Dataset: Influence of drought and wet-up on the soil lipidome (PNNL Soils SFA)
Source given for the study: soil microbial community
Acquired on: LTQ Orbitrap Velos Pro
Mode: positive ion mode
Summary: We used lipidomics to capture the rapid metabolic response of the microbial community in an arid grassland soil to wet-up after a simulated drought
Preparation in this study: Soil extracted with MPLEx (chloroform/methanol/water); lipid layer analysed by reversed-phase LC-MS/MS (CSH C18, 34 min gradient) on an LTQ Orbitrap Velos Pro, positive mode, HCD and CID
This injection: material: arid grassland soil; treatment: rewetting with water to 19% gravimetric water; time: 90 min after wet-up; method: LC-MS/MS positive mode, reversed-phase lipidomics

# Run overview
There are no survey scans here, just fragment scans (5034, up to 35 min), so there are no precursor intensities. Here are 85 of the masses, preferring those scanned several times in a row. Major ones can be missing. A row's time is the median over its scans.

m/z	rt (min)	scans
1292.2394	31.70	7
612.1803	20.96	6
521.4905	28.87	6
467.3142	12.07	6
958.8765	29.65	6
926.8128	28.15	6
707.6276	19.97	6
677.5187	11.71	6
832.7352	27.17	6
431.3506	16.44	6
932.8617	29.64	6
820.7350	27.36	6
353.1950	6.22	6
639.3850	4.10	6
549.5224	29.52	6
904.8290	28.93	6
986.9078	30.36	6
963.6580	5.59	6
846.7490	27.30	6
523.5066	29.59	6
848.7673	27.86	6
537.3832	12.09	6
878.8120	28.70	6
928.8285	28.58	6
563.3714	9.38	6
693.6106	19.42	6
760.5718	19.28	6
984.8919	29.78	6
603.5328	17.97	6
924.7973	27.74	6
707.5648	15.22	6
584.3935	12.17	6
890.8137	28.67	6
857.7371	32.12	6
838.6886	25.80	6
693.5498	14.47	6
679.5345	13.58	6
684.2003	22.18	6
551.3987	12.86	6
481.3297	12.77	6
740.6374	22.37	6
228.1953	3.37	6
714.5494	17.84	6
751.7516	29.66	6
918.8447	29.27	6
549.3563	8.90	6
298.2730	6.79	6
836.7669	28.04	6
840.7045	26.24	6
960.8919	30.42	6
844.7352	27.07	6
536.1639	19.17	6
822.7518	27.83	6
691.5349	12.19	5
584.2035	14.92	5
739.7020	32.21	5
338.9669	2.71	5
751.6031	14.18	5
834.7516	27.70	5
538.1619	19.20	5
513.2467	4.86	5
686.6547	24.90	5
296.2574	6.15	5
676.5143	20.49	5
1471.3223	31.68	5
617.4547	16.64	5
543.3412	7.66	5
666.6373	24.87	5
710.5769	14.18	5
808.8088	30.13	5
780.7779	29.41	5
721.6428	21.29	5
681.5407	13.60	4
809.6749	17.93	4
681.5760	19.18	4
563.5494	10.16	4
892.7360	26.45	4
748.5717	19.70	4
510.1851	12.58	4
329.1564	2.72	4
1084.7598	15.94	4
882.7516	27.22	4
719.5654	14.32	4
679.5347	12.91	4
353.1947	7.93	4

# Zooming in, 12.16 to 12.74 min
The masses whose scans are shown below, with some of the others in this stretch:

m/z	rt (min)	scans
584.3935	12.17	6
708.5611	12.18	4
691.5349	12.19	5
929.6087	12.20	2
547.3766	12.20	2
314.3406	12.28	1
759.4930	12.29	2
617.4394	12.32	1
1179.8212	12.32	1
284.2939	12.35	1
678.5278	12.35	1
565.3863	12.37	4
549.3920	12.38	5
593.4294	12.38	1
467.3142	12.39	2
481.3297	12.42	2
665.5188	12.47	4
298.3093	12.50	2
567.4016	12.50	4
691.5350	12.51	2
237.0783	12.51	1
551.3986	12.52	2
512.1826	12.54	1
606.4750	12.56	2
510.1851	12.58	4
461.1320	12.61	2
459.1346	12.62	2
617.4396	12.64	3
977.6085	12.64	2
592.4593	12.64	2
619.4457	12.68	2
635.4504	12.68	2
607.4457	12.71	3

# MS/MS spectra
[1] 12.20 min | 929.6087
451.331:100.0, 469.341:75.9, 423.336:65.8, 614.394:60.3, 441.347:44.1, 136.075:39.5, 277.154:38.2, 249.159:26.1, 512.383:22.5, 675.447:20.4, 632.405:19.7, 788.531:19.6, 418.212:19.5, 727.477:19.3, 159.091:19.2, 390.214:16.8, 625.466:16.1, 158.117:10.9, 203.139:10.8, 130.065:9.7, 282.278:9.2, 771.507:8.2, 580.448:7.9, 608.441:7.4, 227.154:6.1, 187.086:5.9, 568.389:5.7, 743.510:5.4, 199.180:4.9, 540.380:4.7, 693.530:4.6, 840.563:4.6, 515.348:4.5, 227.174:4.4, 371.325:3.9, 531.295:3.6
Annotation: Low-mass fragments fit 159.091 C10H11N2+, 158.117 C8H16NO2+, 136.075 C8H10NO+, 130.065 C9H8N+. No formula scored well. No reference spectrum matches.

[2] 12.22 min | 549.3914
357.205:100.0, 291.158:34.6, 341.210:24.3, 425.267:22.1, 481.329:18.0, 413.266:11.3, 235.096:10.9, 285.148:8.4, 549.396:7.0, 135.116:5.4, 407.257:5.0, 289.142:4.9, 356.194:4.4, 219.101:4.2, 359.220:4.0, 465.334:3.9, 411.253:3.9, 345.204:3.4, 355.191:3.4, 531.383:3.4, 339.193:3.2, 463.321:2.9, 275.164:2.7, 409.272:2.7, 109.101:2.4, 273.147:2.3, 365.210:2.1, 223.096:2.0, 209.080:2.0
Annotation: Tentative composition C36H53O4+. Likely class: Prenol lipids.
Annotated peaks:
549.396 = C36H53O4+ (precursor)
481.329 = C31H45O4+ (C5H8 lost)
425.267 = C27H37O4+
413.266 = C26H37O4+
407.257 = C27H35O3+
357.205 = C22H29O4+
341.210 = C22H29O3+
291.158 = C17H23O4+
289.142 = C17H21O4+
285.148 = C18H21O3+
235.096 = C13H15O4+
219.101 = C13H15O3+
135.116 = C10H15+

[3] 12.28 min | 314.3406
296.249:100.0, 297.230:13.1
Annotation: Tentative composition C20H44NO+. A better scan would help confirm this. Some main peaks are unassigned, so the spectrum may be mixed.

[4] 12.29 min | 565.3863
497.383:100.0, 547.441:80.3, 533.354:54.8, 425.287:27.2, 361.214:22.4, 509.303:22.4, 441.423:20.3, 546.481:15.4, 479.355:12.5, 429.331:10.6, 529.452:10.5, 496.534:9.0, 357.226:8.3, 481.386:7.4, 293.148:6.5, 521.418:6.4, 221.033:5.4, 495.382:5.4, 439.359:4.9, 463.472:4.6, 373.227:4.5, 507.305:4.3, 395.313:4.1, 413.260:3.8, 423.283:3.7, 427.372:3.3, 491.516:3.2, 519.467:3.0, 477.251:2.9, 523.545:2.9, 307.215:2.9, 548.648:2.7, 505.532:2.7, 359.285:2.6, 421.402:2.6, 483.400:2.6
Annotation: Tentative composition C36H53O5+. A better scan would help confirm this. Some main peaks are unassigned, so the spectrum may be mixed.

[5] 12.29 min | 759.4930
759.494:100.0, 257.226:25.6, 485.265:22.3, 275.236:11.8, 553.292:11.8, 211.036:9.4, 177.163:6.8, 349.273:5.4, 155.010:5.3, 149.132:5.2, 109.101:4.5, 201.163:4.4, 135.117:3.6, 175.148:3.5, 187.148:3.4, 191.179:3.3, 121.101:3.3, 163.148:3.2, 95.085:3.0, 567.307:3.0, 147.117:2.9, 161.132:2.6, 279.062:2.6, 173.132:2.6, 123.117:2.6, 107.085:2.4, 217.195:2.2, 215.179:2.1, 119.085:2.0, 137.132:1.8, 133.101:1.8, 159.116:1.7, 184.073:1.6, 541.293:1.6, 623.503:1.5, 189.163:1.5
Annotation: Low-mass fragments fit 173.132 C13H17+, 163.148 C12H19+, 161.132 C12H17+, 159.116 C12H15+, 149.132 C11H17+, 147.117 C11H15+, 137.132 C10H17+, 135.117 C10H15+, 133.101 C10H13+, 123.117 C9H15+, 121.101 C9H13+, 119.085 C9H11+, 109.101 C8H13+, 107.085 C8H11+, 95.085 C7H11+. Formula candidates: C44H72O8P+ 0.36. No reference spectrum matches.

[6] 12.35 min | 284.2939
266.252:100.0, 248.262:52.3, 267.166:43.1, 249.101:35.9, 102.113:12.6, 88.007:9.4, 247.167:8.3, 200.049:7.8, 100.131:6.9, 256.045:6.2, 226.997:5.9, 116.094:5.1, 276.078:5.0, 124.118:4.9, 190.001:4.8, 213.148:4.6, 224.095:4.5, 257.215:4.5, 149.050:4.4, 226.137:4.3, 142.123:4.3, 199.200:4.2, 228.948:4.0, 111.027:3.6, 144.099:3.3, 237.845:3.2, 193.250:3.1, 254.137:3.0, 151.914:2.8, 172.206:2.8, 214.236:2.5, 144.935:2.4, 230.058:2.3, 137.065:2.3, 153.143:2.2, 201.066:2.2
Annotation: Tentative composition C18H38NO+. Some main peaks are unassigned, so the spectrum may be mixed.

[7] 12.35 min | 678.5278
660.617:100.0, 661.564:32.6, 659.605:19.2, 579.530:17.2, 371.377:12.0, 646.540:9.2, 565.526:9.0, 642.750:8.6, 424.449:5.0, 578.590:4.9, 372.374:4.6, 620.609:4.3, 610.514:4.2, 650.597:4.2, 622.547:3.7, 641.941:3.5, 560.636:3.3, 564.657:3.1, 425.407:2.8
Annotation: Likely inorganic or metal-containing ion.

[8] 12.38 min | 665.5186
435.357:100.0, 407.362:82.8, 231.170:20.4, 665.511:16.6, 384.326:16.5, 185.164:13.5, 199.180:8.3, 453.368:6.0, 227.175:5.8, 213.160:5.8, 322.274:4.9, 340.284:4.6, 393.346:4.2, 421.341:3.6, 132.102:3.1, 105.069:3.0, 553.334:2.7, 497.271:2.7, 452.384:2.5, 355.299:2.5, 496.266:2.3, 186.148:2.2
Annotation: Likely formula C37H68N4O6 ([M+H]+, ion C37H69N4O6+).
Annotated peaks:
665.511 = C37H69N4O6+ (precursor)
453.368 = C26H49N2O4+
435.357 = C26H47N2O3+
407.362 = C25H47N2O2+
393.346 = C24H45N2O2+
384.326 = C26H42NO+
340.284 = C20H38NO3+
322.274 = C20H36NO2+
231.170 = C11H23N2O3+
227.175 = C12H23N2O2+
213.160 = C11H21N2O2+
199.180 = C11H23N2O+
185.164 = C10H21N2O+

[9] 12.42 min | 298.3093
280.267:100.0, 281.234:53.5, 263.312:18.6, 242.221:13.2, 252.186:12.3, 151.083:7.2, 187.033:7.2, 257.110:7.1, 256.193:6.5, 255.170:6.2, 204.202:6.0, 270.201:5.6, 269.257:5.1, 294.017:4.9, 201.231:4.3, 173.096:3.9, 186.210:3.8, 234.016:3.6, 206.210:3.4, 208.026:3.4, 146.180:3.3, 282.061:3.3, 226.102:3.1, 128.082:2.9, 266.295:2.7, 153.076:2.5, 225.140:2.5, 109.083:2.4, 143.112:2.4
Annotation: Tentative composition C19H40NO+.

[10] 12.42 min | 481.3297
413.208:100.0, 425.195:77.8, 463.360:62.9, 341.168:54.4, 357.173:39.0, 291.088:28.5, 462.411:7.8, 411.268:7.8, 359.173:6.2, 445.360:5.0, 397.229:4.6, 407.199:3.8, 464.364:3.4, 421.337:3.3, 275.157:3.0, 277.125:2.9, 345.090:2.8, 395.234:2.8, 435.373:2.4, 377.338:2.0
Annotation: Tentative composition C31H45O4+. A better scan would help confirm this. Some main peaks are unassigned, so the spectrum may be mixed.

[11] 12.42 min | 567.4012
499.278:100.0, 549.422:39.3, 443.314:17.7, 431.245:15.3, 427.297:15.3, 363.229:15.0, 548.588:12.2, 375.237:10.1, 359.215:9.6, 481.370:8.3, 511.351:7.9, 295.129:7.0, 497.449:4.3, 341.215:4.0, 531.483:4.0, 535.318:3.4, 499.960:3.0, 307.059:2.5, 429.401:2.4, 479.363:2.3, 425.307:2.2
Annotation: Tentative composition C36H55O5+. A better scan would help confirm this. Some main peaks are unassigned, so the spectrum may be mixed.

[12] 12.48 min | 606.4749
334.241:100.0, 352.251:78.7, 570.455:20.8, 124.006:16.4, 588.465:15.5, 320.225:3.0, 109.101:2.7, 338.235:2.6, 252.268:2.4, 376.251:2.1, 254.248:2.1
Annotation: Likely formula C33H67NO6S ([M+H]+, ion C33H68NO6S+).
Annotated peaks:
588.465 = C33H66NO5S+ (H2O lost)
570.455 = C33H64NO4S+ (2 H2O lost)
352.251 = C17H38NO4S+
334.241 = C17H36NO3S+
124.006 = C2H6NO3S+
Structure candidates for C33H67NO6S [M+H]+, most likely first:
CC(C)CCCCCCCCCCCC(O)C(=O)NC(CS(=O)(=O)O)C(O)CCCCCCCCCCCC(C)C (in silico): 0.07
CCCCCCCCCCCCCCC(O)C(=O)NC(CS(=O)(=O)O)C(O)CCCCCCCCCCCCCC: 0.04
not listed: 0.89

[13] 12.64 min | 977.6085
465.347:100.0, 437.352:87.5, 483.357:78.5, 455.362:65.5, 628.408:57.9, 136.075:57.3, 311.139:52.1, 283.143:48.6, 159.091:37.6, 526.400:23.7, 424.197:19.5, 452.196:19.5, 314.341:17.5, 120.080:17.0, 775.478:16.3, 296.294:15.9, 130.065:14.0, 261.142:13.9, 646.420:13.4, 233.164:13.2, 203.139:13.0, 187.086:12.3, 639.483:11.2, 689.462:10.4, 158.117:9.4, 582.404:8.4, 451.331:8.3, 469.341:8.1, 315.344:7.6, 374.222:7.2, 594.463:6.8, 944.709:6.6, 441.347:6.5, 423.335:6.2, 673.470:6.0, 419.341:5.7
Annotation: Low-mass fragments fit 159.091 C10H11N2+, 158.117 C8H16NO2+, 136.075 C8H10NO+, 130.065 C9H8N+, 120.080 C8H10N+. No formula scored well. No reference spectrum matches.

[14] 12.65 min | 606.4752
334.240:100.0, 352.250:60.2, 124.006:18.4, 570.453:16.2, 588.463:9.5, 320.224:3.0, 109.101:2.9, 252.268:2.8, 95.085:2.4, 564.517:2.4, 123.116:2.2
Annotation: Likely formula C33H67NO6S ([M+H]+, ion C33H68NO6S+).
Annotated peaks:
588.463 = C33H66NO5S+ (H2O lost)
570.453 = C33H64NO4S+ (2 H2O lost)
352.250 = C17H38NO4S+
334.240 = C17H36NO3S+
124.006 = C2H6NO3S+
Structure candidates for C33H67NO6S [M+H]+, most likely first:
CC(C)CCCCCCCCCCCC(O)C(=O)NC(CS(=O)(=O)O)C(O)CCCCCCCCCCCC(C)C (in silico): 0.07
CCCCCCCCCCCCCCC(O)C(=O)NC(CS(=O)(=O)O)C(O)CCCCCCCCCCCCCC: 0.04
not listed: 0.89

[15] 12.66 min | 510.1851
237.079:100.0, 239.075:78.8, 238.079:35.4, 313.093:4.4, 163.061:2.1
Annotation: Formula candidates: C26H28N3O8+ 0.43. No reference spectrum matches.

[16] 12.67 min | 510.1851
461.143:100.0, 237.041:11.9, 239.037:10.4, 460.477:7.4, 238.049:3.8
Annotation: Formula candidates: C26H28N3O8+ 0.20. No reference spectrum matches.

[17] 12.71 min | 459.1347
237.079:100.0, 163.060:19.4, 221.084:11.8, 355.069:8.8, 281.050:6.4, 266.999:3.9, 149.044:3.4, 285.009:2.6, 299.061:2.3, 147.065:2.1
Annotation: Formula candidates: C18H27N4O6S2+ 0.22. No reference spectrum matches.

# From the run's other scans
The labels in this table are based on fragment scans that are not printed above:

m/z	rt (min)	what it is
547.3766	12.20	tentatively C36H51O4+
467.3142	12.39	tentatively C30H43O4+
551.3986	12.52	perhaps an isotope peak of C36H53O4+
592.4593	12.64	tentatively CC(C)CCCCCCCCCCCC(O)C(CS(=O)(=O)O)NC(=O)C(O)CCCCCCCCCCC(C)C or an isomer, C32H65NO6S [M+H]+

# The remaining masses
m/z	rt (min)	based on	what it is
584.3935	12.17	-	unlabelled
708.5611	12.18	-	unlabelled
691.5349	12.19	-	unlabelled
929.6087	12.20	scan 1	unlabelled
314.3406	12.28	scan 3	tentatively C20H44NO+ (the spectrum may be mixed)
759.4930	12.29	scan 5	unlabelled
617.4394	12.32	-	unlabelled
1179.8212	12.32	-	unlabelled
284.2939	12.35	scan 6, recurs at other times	tentatively C18H38NO+ (the spectrum may be mixed) (perhaps background, or a peak's tail)
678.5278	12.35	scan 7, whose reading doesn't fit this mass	unlabelled
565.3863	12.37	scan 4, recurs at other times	tentatively C36H53O5+ (the spectrum may be mixed) (perhaps background, or a peak's tail)
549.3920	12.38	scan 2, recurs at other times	tentatively C36H53O4+ (perhaps background, or a peak's tail)
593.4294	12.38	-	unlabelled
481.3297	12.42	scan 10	tentatively C31H45O4+ (the spectrum may be mixed)
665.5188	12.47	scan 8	probably C37H68N4O6 [M+H]+
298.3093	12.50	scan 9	tentatively C19H40NO+
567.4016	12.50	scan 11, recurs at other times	tentatively C36H55O5+ (the spectrum may be mixed) (perhaps background, or a peak's tail)
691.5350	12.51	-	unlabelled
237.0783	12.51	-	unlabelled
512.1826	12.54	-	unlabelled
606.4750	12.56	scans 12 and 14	probably C33H67NO6S [M+H]+
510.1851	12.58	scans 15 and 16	unlabelled
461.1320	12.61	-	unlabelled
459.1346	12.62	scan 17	unlabelled
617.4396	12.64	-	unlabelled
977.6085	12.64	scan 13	unlabelled
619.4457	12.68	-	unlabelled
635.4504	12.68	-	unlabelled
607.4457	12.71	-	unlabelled